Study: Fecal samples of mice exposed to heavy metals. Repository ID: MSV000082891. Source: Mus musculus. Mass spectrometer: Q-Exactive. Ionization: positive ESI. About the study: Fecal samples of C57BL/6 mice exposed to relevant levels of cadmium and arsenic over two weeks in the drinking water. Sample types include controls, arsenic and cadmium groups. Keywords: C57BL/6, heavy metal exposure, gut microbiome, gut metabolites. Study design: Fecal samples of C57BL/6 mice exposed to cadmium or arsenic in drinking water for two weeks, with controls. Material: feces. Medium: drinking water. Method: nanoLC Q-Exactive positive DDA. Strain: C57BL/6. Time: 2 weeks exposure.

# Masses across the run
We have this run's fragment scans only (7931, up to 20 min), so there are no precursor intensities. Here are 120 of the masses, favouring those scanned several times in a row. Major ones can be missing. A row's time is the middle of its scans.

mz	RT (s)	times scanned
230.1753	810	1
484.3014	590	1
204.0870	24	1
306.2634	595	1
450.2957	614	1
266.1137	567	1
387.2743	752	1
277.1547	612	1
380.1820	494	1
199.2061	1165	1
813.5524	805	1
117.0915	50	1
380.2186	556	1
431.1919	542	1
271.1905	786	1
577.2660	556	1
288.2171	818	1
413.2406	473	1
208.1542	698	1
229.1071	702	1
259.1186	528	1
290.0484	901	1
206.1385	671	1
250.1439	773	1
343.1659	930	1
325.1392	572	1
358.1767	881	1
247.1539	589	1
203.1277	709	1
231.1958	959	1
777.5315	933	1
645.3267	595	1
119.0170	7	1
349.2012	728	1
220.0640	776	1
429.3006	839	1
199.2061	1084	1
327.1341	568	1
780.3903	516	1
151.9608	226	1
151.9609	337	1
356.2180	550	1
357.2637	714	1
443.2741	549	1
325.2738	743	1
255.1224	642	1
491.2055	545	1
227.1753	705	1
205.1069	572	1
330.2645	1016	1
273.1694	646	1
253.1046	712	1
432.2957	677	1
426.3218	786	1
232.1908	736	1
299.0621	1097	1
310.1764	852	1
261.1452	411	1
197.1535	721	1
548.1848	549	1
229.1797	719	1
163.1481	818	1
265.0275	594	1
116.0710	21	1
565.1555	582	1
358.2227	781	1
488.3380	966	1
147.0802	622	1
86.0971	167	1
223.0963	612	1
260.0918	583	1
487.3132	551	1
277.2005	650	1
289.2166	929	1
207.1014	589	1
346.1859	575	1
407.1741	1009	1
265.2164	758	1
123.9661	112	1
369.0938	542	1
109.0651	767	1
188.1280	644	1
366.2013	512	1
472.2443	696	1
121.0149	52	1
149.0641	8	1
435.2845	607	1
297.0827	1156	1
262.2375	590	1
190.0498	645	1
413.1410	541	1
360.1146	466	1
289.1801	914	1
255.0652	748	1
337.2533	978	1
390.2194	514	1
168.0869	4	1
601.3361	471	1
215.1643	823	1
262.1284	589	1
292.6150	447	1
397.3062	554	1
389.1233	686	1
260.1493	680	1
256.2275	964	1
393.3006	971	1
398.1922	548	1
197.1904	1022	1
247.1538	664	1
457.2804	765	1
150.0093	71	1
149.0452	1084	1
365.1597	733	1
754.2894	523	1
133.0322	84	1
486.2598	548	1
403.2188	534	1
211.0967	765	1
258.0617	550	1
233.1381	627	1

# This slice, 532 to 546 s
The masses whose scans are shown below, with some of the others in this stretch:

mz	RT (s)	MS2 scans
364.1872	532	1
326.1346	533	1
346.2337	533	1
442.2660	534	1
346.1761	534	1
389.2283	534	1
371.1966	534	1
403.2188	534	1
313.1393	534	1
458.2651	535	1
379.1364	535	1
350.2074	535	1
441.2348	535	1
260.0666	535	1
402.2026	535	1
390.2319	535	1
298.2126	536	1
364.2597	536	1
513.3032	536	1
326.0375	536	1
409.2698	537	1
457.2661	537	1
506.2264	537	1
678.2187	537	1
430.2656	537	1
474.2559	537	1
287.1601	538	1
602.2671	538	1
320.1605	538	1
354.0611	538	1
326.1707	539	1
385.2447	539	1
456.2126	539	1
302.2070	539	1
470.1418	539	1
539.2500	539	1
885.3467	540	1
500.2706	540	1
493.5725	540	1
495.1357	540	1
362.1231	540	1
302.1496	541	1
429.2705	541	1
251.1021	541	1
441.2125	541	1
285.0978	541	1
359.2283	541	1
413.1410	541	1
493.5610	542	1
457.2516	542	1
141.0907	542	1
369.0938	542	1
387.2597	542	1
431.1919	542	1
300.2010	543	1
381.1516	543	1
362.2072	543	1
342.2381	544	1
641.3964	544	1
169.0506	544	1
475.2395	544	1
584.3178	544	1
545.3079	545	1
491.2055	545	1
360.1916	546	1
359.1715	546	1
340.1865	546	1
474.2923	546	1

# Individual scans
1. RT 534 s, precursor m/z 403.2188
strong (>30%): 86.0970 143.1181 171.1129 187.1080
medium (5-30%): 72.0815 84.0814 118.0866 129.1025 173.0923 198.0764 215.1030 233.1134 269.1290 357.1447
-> C17H31N4O7+; most likely C17H30N4O7 as [M+H]+. No structure assigned.
Fragment ions:
72.0815: C4H10N+
84.0814: C5H10N+
86.0970: C5H12N+
118.0866: C5H12NO2+
129.1025: C6H13N2O+
143.1181: C7H15N2O+
171.1129: C8H15N2O2+
173.0923: C7H13N2O3+
187.1080: C8H15N2O3+
198.0764: C9H12NO4+
215.1030: C9H15N2O4+
233.1134: C9H17N2O5+
269.1290: C16H17N2O2+

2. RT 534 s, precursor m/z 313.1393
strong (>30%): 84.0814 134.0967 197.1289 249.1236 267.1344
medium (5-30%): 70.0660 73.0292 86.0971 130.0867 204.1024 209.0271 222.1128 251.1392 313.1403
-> Tentative composition C14H21N2O6+.
Fragment ions:
70.0660: C4H8N+
73.0292: C3H5O2+
84.0814: C5H10N+
86.0971: C5H12N+
130.0867: C6H12NO2+
134.0967: C9H12N+
197.1289: C10H17N2O2+
204.1024: C12H14NO2+
222.1128: C12H16NO3+ (loss of C2H5NO3)
249.1236: C13H17N2O3+ (loss of CH2O2 + H2O)
251.1392: C13H19N2O3+ (loss of CH2O3)
267.1344: C13H19N2O4+ (loss of CH2O2)
313.1403: C14H21N2O6+ precursor
Candidates for C14H17NO6 [M+NH4]+, with the chance of each:
2-[[(1R)-1-carboxy-2-phenylethyl]amino]pentanedioic acid, O=C(O)CCC(NC(Cc1ccccc1)C(=O)O)C(=O)O, p=0.12
none of these, p=0.88

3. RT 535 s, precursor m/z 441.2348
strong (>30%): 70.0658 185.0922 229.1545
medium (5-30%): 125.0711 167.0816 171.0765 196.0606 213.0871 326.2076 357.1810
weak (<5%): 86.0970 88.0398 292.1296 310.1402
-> C20H33N4O7+; most likely C20H32N4O7 as [M+H]+. No structure assigned.
Fragment ions:
70.0658: C4H8N+
125.0711: C6H9N2O+
167.0816: C8H11N2O2+
171.0765: C7H11N2O3+
185.0922: C8H13N2O3+
196.0606: C9H10NO4+
213.0871: C9H13N2O4+
229.1545: C11H21N2O3+
292.1296: C14H18N3O4+
310.1402: C14H20N3O5+
326.2076: C16H28N3O4+

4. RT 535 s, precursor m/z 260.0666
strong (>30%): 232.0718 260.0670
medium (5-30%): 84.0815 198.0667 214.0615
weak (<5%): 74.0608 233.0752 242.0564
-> C12H10N3O4+; most likely C12H9N3O4 as [M+H]+. No structure assigned.
Fragment ions:
198.0667: C11H8N3O+ (loss of CH2O3)
214.0615: C11H8N3O2+ (loss of CH2O2)
232.0718: C11H10N3O3+ (loss of CO)
242.0564: C12H8N3O3+ (loss of H2O)
260.0670: C12H10N3O4+ precursor

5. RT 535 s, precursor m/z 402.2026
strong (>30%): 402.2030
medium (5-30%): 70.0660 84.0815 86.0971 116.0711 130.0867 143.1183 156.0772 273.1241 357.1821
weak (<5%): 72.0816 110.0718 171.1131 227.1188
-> Formula only (level 4): C21H27N3O5, [M+H]+.
Fragment ions:
70.0660: C4H8N+
72.0816: C4H10N+
84.0815: C5H10N+
86.0971: C5H12N+
110.0718: C5H8N3+
116.0711: C5H10NO2+
130.0867: C6H12NO2+
143.1183: C7H15N2O+
156.0772: C6H10N3O2+
171.1131: C8H15N2O2+
227.1188: C14H15N2O+
273.1241: C15H17N2O3+
357.1821: C20H25N2O4+ (loss of CH3NO)
402.2030: C21H28N3O5+ precursor

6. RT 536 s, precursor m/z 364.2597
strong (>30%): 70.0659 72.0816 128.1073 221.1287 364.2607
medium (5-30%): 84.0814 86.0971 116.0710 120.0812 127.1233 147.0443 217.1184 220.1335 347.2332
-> Tentative composition C20H34N3O3+.
Fragment ions:
70.0659: C4H8N+
72.0816: C4H10N+
84.0814: C5H10N+
86.0971: C5H12N+
116.0710: C5H10NO2+
120.0812: C8H10N+
127.1233: C7H15N2+
128.1073: C7H14NO+
147.0443: C9H7O2+
220.1335: C13H18NO2+
221.1287: C12H17N2O2+
347.2332: C20H31N2O3+ (loss of NH3)
364.2607: C20H34N3O3+ precursor

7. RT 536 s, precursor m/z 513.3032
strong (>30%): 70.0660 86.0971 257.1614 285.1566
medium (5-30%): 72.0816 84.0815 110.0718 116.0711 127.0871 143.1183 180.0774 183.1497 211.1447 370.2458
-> C23H41N6O7+; most likely C23H40N6O7 as [M+H]+. No structure assigned.
Fragment ions:
70.0660: C4H8N+
72.0816: C4H10N+
84.0815: C5H10N+
86.0971: C5H12N+
110.0718: C5H8N3+
116.0711: C5H10NO2+
127.0871: C6H11N2O+
143.1183: C7H15N2O+
180.0774: C8H10N3O2+
183.1497: C10H19N2O+
211.1447: C11H19N2O2+
257.1614: C11H21N4O3+
285.1566: C12H21N4O4+
370.2458: C17H32N5O4+

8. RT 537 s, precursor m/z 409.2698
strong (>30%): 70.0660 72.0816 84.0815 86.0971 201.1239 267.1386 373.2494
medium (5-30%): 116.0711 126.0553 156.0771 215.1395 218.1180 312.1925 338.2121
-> C22H37N2O5+; most likely C22H36N2O5 as [M+H]+. No structure assigned.
Fragment ions:
70.0660: C4H8N+
72.0816: C4H10N+
84.0815: C5H10N+
86.0971: C5H12N+
116.0711: C5H10NO2+
126.0553: C6H8NO2+
201.1239: C9H17N2O3+
215.1395: C10H19N2O3+
218.1180: C13H16NO2+
312.1925: C17H28O5+•
338.2121: C22H28NO2+
373.2494: C22H33N2O3+ (loss of 2 H2O)

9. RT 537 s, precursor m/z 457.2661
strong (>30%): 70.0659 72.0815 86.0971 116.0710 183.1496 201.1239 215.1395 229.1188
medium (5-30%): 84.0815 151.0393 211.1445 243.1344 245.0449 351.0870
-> C21H37N4O7+; most likely C21H36N4O7 as [M+H]+. No structure assigned.
Fragment ions:
70.0659: C4H8N+
72.0815: C4H10N+
84.0815: C5H10N+
86.0971: C5H12N+
116.0710: C5H10NO2+
151.0393: C8H7O3+
183.1496: C10H19N2O+
201.1239: C9H17N2O3+
211.1445: C11H19N2O2+
215.1395: C10H19N2O3+
229.1188: C10H17N2O4+
243.1344: C11H19N2O4+
245.0449: C13H9O5+
Candidates for C21H36N4O7 [M+H]+, with the chance of each:
CC(C)CC(NC(=O)C1CCCN1)C(=O)NC(CCC(=O)O)C(=O)NC(C(=O)O)C(C)C (in silico), p=0.09
CCC(C)C(NC(=O)C1CCCN1)C(=O)NC(CCC(=O)O)C(=O)NC(C(=O)O)C(C)C (in silico), p=0.05
none of these, p=0.86

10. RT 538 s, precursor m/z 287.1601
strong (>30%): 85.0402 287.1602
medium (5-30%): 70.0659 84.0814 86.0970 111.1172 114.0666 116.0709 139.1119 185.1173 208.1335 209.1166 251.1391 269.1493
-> Tentative composition C13H23N2O5+.
Fragment ions:
70.0659: C4H8N+
84.0814: C5H10N+
85.0402: C3H5N2O+
86.0970: C5H12N+
111.1172: C8H15+
116.0709: C5H10NO2+
139.1119: C9H15O+
185.1173: C10H17O3+
208.1335: C12H18NO2+ (loss of CH5NO3)
251.1391: C13H19N2O3+ (loss of 2 H2O)
269.1493: C13H21N2O4+ (loss of H2O)
287.1602: C13H23N2O5+ precursor

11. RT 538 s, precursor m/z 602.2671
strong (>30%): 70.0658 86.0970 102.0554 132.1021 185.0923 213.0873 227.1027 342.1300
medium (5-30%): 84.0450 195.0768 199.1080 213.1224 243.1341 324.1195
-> C25H40N5O12+; most likely C25H39N5O12 as [M+H]+. No structure assigned.
Fragment ions:
70.0658: C4H8N+
84.0450: C4H6NO+
86.0970: C5H12N+
102.0554: C4H8NO2+
132.1021: C6H14NO2+
185.0923: C8H13N2O3+
195.0768: C9H11N2O3+
199.1080: C9H15N2O3+
213.0873: C9H13N2O4+
213.1224: C8H15N5O2+•
227.1027: C10H15N2O4+
243.1341: C11H19N2O4+
324.1195: C14H18N3O6+
342.1300: C14H20N3O7+
Candidates for C25H39N5O12 [M+H]+, with the chance of each:
CC(C)CC(NC(=O)C(CCC(=O)O)NC(=O)C(CCC(=O)O)NC(=O)C1CCCN1C(=O)C(N)CC(=O)O)C(=O)O (in silico), p=0.05
CCC(C)C(NC(=O)C(CCC(=O)O)NC(=O)C(CCC(=O)O)NC(=O)C1CCCN1C(=O)C(N)CC(=O)O)C(=O)O (in silico), p=0.05
none of these, p=0.90

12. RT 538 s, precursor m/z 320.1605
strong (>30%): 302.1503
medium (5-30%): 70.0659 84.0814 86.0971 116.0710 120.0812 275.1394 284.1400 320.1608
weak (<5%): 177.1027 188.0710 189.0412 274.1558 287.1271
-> C16H22N3O4+; most likely C16H21N3O4 as [M+H]+. No structure assigned.
Fragment ions:
70.0659: C4H8N+
84.0814: C5H10N+
86.0971: C5H12N+
116.0710: C5H10NO2+
120.0812: C8H10N+
177.1027: C10H13N2O+
275.1394: C15H19N2O3+ (loss of CH3NO)
284.1400: C16H18N3O2+ (loss of 2 H2O)
302.1503: C16H20N3O3+ (loss of H2O)
320.1608: C16H22N3O4+ precursor
Candidates for C16H21N3O4 [M+H]+, with the chance of each:
Gly-Phe-Pro, NCC(=O)NC(Cc1ccccc1)C(=O)N1CCCC1C(=O)O, p=0.35
Phe-Gly-Pro, NC(Cc1ccccc1)C(=O)NCC(=O)N1CCCC1C(=O)O, p=0.08
none of these, p=0.57

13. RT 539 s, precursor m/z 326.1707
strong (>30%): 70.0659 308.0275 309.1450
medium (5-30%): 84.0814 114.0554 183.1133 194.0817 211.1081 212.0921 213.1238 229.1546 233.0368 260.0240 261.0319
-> C15H24N3O5+; most likely C15H23N3O5 as [M+H]+. No structure assigned.
Fragment ions:
70.0659: C4H8N+
84.0814: C5H10N+
114.0554: C5H8NO2+
183.1133: C9H15N2O2+
194.0817: C10H12NO3+
211.1081: C10H15N2O3+
212.0921: C10H14NO4+
213.1238: C10H17N2O3+
229.1546: C11H21N2O3+ (loss of C4H3NO2)
309.1450: C15H21N2O5+ (loss of NH3)

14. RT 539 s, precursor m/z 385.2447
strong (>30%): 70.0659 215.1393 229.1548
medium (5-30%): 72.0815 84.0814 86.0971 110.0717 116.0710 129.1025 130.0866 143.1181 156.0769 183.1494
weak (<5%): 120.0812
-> C18H33N4O5+; most likely C18H32N4O5 as [M+H]+. No structure assigned.
Fragment ions:
70.0659: C4H8N+
72.0815: C4H10N+
84.0814: C5H10N+
86.0971: C5H12N+
110.0717: C5H8N3+
116.0710: C5H10NO2+
120.0812: C8H10N+
129.1025: C6H13N2O+
130.0866: C6H12NO2+
143.1181: C7H15N2O+
156.0769: C6H10N3O2+
183.1494: C10H19N2O+
215.1393: C10H19N2O3+
229.1548: C11H21N2O3+

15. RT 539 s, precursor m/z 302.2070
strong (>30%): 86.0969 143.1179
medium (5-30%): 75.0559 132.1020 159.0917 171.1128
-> C14H28N3O4+; most likely C14H27N3O4 as [M+H]+. No structure assigned.
Fragment ions:
75.0559: C2H7N2O+
86.0969: C5H12N+
132.1020: C6H14NO2+
143.1179: C7H15N2O+
159.0917: C10H11N2+
171.1128: C8H15N2O2+
Candidates for C14H27N3O4 [M+H]+, with the chance of each:
Gly-Ile-Ile, CCC(C)C(NC(=O)C(NC(=O)CN)C(C)CC)C(=O)O, p=0.17
Gly-Leu-Ile, CCC(C)C(NC(=O)C(CC(C)C)NC(=O)CN)C(=O)O, p=0.05
Gly-Ile-Leu, CCC(C)C(NC(=O)CN)C(=O)NC(CC(C)C)C(=O)O, p=0.04
none of these, p=0.74

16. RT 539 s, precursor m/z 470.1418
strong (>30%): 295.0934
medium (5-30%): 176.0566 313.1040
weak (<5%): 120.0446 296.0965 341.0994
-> C20H20N7O7+; most likely C20H19N7O7 as [M+H]+. No structure assigned.
Fragment ions:
120.0446: C7H6NO+
341.0994: C15H13N6O4+
Candidates for C20H19N7O7 [M+H]+, with the chance of each:
N=c1nc(O)c2nc(CN(C=O)c3ccc(C(=O)NC(CCC(=O)O)C(=O)O)cc3)cnc2[nH]1, p=0.45
none of these, p=0.55

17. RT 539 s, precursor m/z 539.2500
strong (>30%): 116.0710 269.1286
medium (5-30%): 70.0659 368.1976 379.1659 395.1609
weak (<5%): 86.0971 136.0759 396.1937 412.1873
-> C28H35N4O7+; most likely C28H34N4O7 as [M+H]+. No structure assigned.
Fragment ions:
70.0659: C4H8N+
116.0710: C5H10NO2+
269.1286: C16H17N2O2+
368.1976: C21H26N3O3+
379.1659: C22H23N2O4+
395.1609: C22H23N2O5+
Candidates for C28H34N4O7 [M+H]+, with the chance of each:
CC(C)C1NC(=O)C(N)Cc2ccc(O)c(c2)Oc2ccc(cc2)CC(C(=O)N2CCCC2C(=O)O)NC1=O (in silico), p=0.13
none of these, p=0.87

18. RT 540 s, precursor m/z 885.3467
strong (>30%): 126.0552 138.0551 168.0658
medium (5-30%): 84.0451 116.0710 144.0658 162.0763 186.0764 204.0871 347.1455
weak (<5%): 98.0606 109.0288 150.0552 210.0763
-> Fragments with one fitting formula: 144.0658 C6H10NO3+, 116.0710 C5H10NO2+, 84.0451 C4H6NO+.

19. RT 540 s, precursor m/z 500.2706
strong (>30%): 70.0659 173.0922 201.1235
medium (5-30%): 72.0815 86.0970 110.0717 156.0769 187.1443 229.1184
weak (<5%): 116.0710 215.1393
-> The ion is C22H38N5O8+.
Fragment ions:
70.0659: C4H8N+
72.0815: C4H10N+
86.0970: C5H12N+
110.0717: C5H8N3+
156.0769: C6H10N3O2+
173.0922: C7H13N2O3+
187.1443: C9H19N2O2+
201.1235: C9H17N2O3+
215.1393: C10H19N2O3+
229.1184: C10H17N2O4+

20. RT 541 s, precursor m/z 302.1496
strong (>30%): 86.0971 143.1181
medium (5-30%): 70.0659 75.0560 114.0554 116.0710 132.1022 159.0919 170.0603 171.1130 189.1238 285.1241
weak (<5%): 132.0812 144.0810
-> The ion is C16H20N3O3+. Likely class: Carboxylic acids and derivatives.
Fragment ions:
70.0659: C4H8N+
75.0560: C2H7N2O+
86.0971: C5H12N+
114.0554: C5H8NO2+
116.0710: C5H10NO2+
132.0812: C9H10N+
132.1022: C6H14NO2+
143.1181: C7H15N2O+
144.0810: C10H10N+
159.0919: C10H11N2+
170.0603: C11H8NO+
171.1130: C8H15N2O2+
285.1241: C16H17N2O3+ (loss of NH3)

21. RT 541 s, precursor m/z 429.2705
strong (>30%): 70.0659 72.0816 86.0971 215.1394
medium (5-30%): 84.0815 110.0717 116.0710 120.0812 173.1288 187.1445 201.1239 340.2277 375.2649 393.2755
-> Tentative composition C20H37N4O6+.
Fragment ions:
70.0659: C4H8N+
72.0816: C4H10N+
84.0815: C5H10N+
86.0971: C5H12N+
110.0717: C5H8N3+
116.0710: C5H10NO2+
120.0812: C8H10N+
173.1288: C8H17N2O2+
187.1445: C9H19N2O2+
201.1239: C9H17N2O3+
215.1394: C10H19N2O3+

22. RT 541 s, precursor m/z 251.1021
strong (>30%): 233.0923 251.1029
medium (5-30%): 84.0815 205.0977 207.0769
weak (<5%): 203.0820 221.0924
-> The ion is C12H15N2O4+.
Fragment ions:
84.0815: C5H10N+
203.0820: C11H11N2O2+ (loss of CH4O2)
205.0977: C11H13N2O2+ (loss of CH2O2)
207.0769: C10H11N2O3+ (loss of C2H4O)
233.0923: C12H13N2O3+ (loss of H2O)
251.1029: C12H15N2O4+ precursor

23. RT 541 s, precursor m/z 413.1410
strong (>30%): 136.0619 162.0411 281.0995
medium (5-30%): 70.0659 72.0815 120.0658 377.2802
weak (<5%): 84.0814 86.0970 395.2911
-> C15H20N6O8, seen as [M+H]+. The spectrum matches N6-Threonylcarbamoyladenosine, CC(O)C(NC(=O)Nc1ncnc2c1ncn2C1OC(CO)C(O)C1O)C(=O)O (MSI level 2).
Fragment ions:
120.0658: C4H10NO3+ from *NC(C(=O)O)C(C)O

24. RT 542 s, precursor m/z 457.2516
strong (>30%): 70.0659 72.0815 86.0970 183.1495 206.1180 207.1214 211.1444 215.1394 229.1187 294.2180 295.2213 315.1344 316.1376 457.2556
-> Fragments with one fitting formula: 86.0970 C5H12N+, 72.0815 C4H10N+, 70.0659 C4H8N+.

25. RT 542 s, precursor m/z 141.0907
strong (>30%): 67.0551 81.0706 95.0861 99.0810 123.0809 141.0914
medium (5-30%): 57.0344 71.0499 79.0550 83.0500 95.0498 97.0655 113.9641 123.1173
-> C8H13O2+; most likely C8H12O2 as [M+H]+. No structure assigned.
Fragment ions:
57.0344: C3H5O+ (loss of C5H8O)
67.0551: C5H7+ (loss of C3H6O2)
71.0499: C4H7O+ (loss of C4H6O)
79.0550: C6H7+ (loss of C2H6O2)
81.0706: C6H9+ (loss of C2H4O2)
83.0500: C5H7O+ (loss of C3H6O)
95.0498: C6H7O+ (loss of C2H6O)
95.0861: C7H11+ (loss of CH2O2)
97.0655: C6H9O+ (loss of C2H4O)
99.0810: C6H11O+ (loss of C2H2O)
123.0809: C8H11O+ (loss of H2O)
141.0914: C8H13O2+ precursor

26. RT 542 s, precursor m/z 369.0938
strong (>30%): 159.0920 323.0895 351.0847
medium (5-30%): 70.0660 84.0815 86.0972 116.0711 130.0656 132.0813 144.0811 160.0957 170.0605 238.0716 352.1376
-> Ion C15H17N2O9+; neutral C15H16N2O9, RDBE 9; structure open.
Fragment ions:
70.0660: C4H8N+
84.0815: C5H10N+
86.0972: C5H12N+
116.0711: C5H10NO2+
130.0656: C9H8N+
132.0813: C9H10N+
144.0811: C10H10N+
159.0920: C10H11N2+
170.0605: C11H8NO+
238.0716: C11H12NO5+
323.0895: C14H15N2O7+ (loss of CH2O2)
351.0847: C15H15N2O8+ (loss of H2O)

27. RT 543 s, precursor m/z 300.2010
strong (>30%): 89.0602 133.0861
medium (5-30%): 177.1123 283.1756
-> Hexaethylene glycol, OCCOCCOCCOCCOCCOCCO or a close isomer (C12H26O7, [M+NH4]+). Likely class: Organooxygen compounds.
Fragment ions:
89.0602: C4H9O2+
133.0861: C6H13O3+
283.1756: C12H27O7+ (loss of NH3)
Candidates for C12H26O7 [M+NH4]+, with the chance of each:
Hexaethylene glycol, OCCOCCOCCOCCOCCOCCO, p=0.47
none of these, p=0.53

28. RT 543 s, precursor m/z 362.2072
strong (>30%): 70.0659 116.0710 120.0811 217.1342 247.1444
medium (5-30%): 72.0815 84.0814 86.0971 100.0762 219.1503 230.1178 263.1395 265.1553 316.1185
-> C19H28N3O4+; most likely C19H27N3O4 as [M+H]+. No structure assigned.
Fragment ions:
70.0659: C4H8N+
72.0815: C4H10N+
84.0814: C5H10N+
86.0971: C5H12N+
100.0762: C5H10NO+
116.0710: C5H10NO2+
120.0811: C8H10N+
217.1342: C13H17N2O+
219.1503: C13H19N2O+
230.1178: C14H16NO2+
247.1444: C14H19N2O2+
263.1395: C14H19N2O3+ (loss of C5H9NO)
265.1553: C14H21N2O3+ (loss of C5H7NO)
Candidates for C19H27N3O4 [M+H]+, with the chance of each:
NCCCCC(=O)NC(Cc1ccccc1)C(=O)N1CCCC1C(=O)O (in silico), p=0.17
Val-Phe-Pro, CC(C)C(N)C(=O)NC(Cc1ccccc1)C(=O)N1CCCC1C(=O)O, p=0.04
none of these, p=0.79

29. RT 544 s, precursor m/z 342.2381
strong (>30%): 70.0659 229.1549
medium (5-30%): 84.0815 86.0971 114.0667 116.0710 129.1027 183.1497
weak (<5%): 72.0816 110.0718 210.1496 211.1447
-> diprotin A, C17H31N3O4, [M+H]+, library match (level 2). SMILES CCC(C)C(N)C(=O)N1CCCC1C(=O)NC(C(=O)O)C(C)CC Isomers are not excluded.
Fragment ions:
70.0659: C4H8N+
72.0816: C4H10N+
84.0815: C5H10N+
86.0971: C5H12N+
116.0710: C5H10NO2+
129.1027: C6H13N2O+
183.1497: C10H19N2O+
211.1447: C11H19N2O2+
229.1549: C11H21N2O3+

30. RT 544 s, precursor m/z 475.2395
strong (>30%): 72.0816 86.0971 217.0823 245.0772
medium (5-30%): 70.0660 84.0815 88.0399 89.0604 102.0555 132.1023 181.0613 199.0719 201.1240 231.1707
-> C20H35N4O9+; most likely C20H34N4O9 as [M+H]+. No structure assigned. Likely class: Polypeptides.
Fragment ions:
70.0660: C4H8N+
72.0816: C4H10N+
84.0815: C5H10N+
86.0971: C5H12N+
88.0399: C3H6NO2+
89.0604: C4H9O2+
102.0555: C4H8NO2+
132.1023: C6H14NO2+
181.0613: C8H9N2O3+
199.0719: C8H11N2O4+
201.1240: C9H17N2O3+
217.0823: C8H13N2O5+
231.1707: C11H23N2O3+
245.0772: C9H13N2O6+

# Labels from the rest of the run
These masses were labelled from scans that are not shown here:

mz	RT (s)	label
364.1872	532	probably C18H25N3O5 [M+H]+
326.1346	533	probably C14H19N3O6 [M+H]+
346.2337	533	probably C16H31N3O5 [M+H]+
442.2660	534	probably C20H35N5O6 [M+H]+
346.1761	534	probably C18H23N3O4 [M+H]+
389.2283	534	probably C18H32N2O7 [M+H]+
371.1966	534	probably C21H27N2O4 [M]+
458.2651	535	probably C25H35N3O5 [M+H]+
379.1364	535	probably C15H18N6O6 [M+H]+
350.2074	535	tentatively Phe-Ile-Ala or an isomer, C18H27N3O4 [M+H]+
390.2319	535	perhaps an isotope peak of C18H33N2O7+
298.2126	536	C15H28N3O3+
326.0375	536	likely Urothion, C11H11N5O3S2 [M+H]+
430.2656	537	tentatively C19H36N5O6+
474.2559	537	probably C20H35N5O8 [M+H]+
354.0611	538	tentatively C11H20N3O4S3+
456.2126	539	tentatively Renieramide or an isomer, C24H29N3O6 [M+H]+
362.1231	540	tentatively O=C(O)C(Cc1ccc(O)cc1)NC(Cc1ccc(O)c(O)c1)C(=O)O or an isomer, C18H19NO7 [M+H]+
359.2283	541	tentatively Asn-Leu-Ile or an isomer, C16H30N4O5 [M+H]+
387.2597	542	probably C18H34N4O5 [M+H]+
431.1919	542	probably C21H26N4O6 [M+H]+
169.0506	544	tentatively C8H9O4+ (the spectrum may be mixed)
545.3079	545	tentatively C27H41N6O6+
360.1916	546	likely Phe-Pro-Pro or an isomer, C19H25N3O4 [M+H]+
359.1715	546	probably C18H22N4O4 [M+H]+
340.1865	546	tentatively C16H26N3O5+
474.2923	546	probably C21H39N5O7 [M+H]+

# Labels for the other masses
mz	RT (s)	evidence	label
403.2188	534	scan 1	probably C17H30N4O7 [M+H]+
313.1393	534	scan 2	tentatively C14H21N2O6+
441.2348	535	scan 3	probably C20H32N4O7 [M+H]+
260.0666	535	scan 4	probably C12H9N3O4 [M+H]+
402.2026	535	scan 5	probably C21H27N3O5 [M+H]+
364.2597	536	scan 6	tentatively C20H34N3O3+
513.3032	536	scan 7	probably C23H40N6O7 [M+H]+
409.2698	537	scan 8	probably C22H36N2O5 [M+H]+
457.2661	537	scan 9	probably C21H36N4O7 [M+H]+
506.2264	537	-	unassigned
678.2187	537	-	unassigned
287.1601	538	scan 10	tentatively C13H23N2O5+
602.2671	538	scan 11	probably C25H39N5O12 [M+H]+
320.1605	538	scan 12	probably C16H21N3O4 [M+H]+
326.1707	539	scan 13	probably C15H23N3O5 [M+H]+
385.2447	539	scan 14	probably C18H32N4O5 [M+H]+
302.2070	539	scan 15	probably C14H27N3O4 [M+H]+
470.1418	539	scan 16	probably C20H19N7O7 [M+H]+
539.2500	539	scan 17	probably C28H34N4O7 [M+H]+
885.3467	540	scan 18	unassigned
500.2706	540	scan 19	C22H38N5O8+
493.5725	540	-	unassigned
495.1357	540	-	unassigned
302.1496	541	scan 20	C16H20N3O3+
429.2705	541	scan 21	tentatively C20H37N4O6+
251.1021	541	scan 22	C12H15N2O4+
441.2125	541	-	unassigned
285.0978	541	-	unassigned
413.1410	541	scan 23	putatively N6-Threonylcarbamoyladenosine, C15H20N6O8 [M+H]+
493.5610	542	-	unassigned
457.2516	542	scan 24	unassigned
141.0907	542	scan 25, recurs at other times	probably C8H12O2 [M+H]+ (perhaps background, or a peak's tail)
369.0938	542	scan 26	C15H17N2O9+
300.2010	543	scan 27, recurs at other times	Hexaethylene glycol or an isomer, C12H26O7 [M+NH4]+, usually a lab contaminant (perhaps background, or a peak's tail)
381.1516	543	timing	probably [M+Na]+ of the molecule that gives 359.1715 (C18H22N4O4)
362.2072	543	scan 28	probably C19H27N3O4 [M+H]+
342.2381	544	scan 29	putatively diprotin A or an isomer, C17H31N3O4 [M+H]+
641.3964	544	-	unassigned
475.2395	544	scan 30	probably C20H34N4O9 [M+H]+
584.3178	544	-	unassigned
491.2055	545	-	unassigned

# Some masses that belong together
- At 546 s, 2 masses probably come from one molecule, C18H22N4O4: 359.1715 [M+H]+ and 381.1516 [M+Na]+.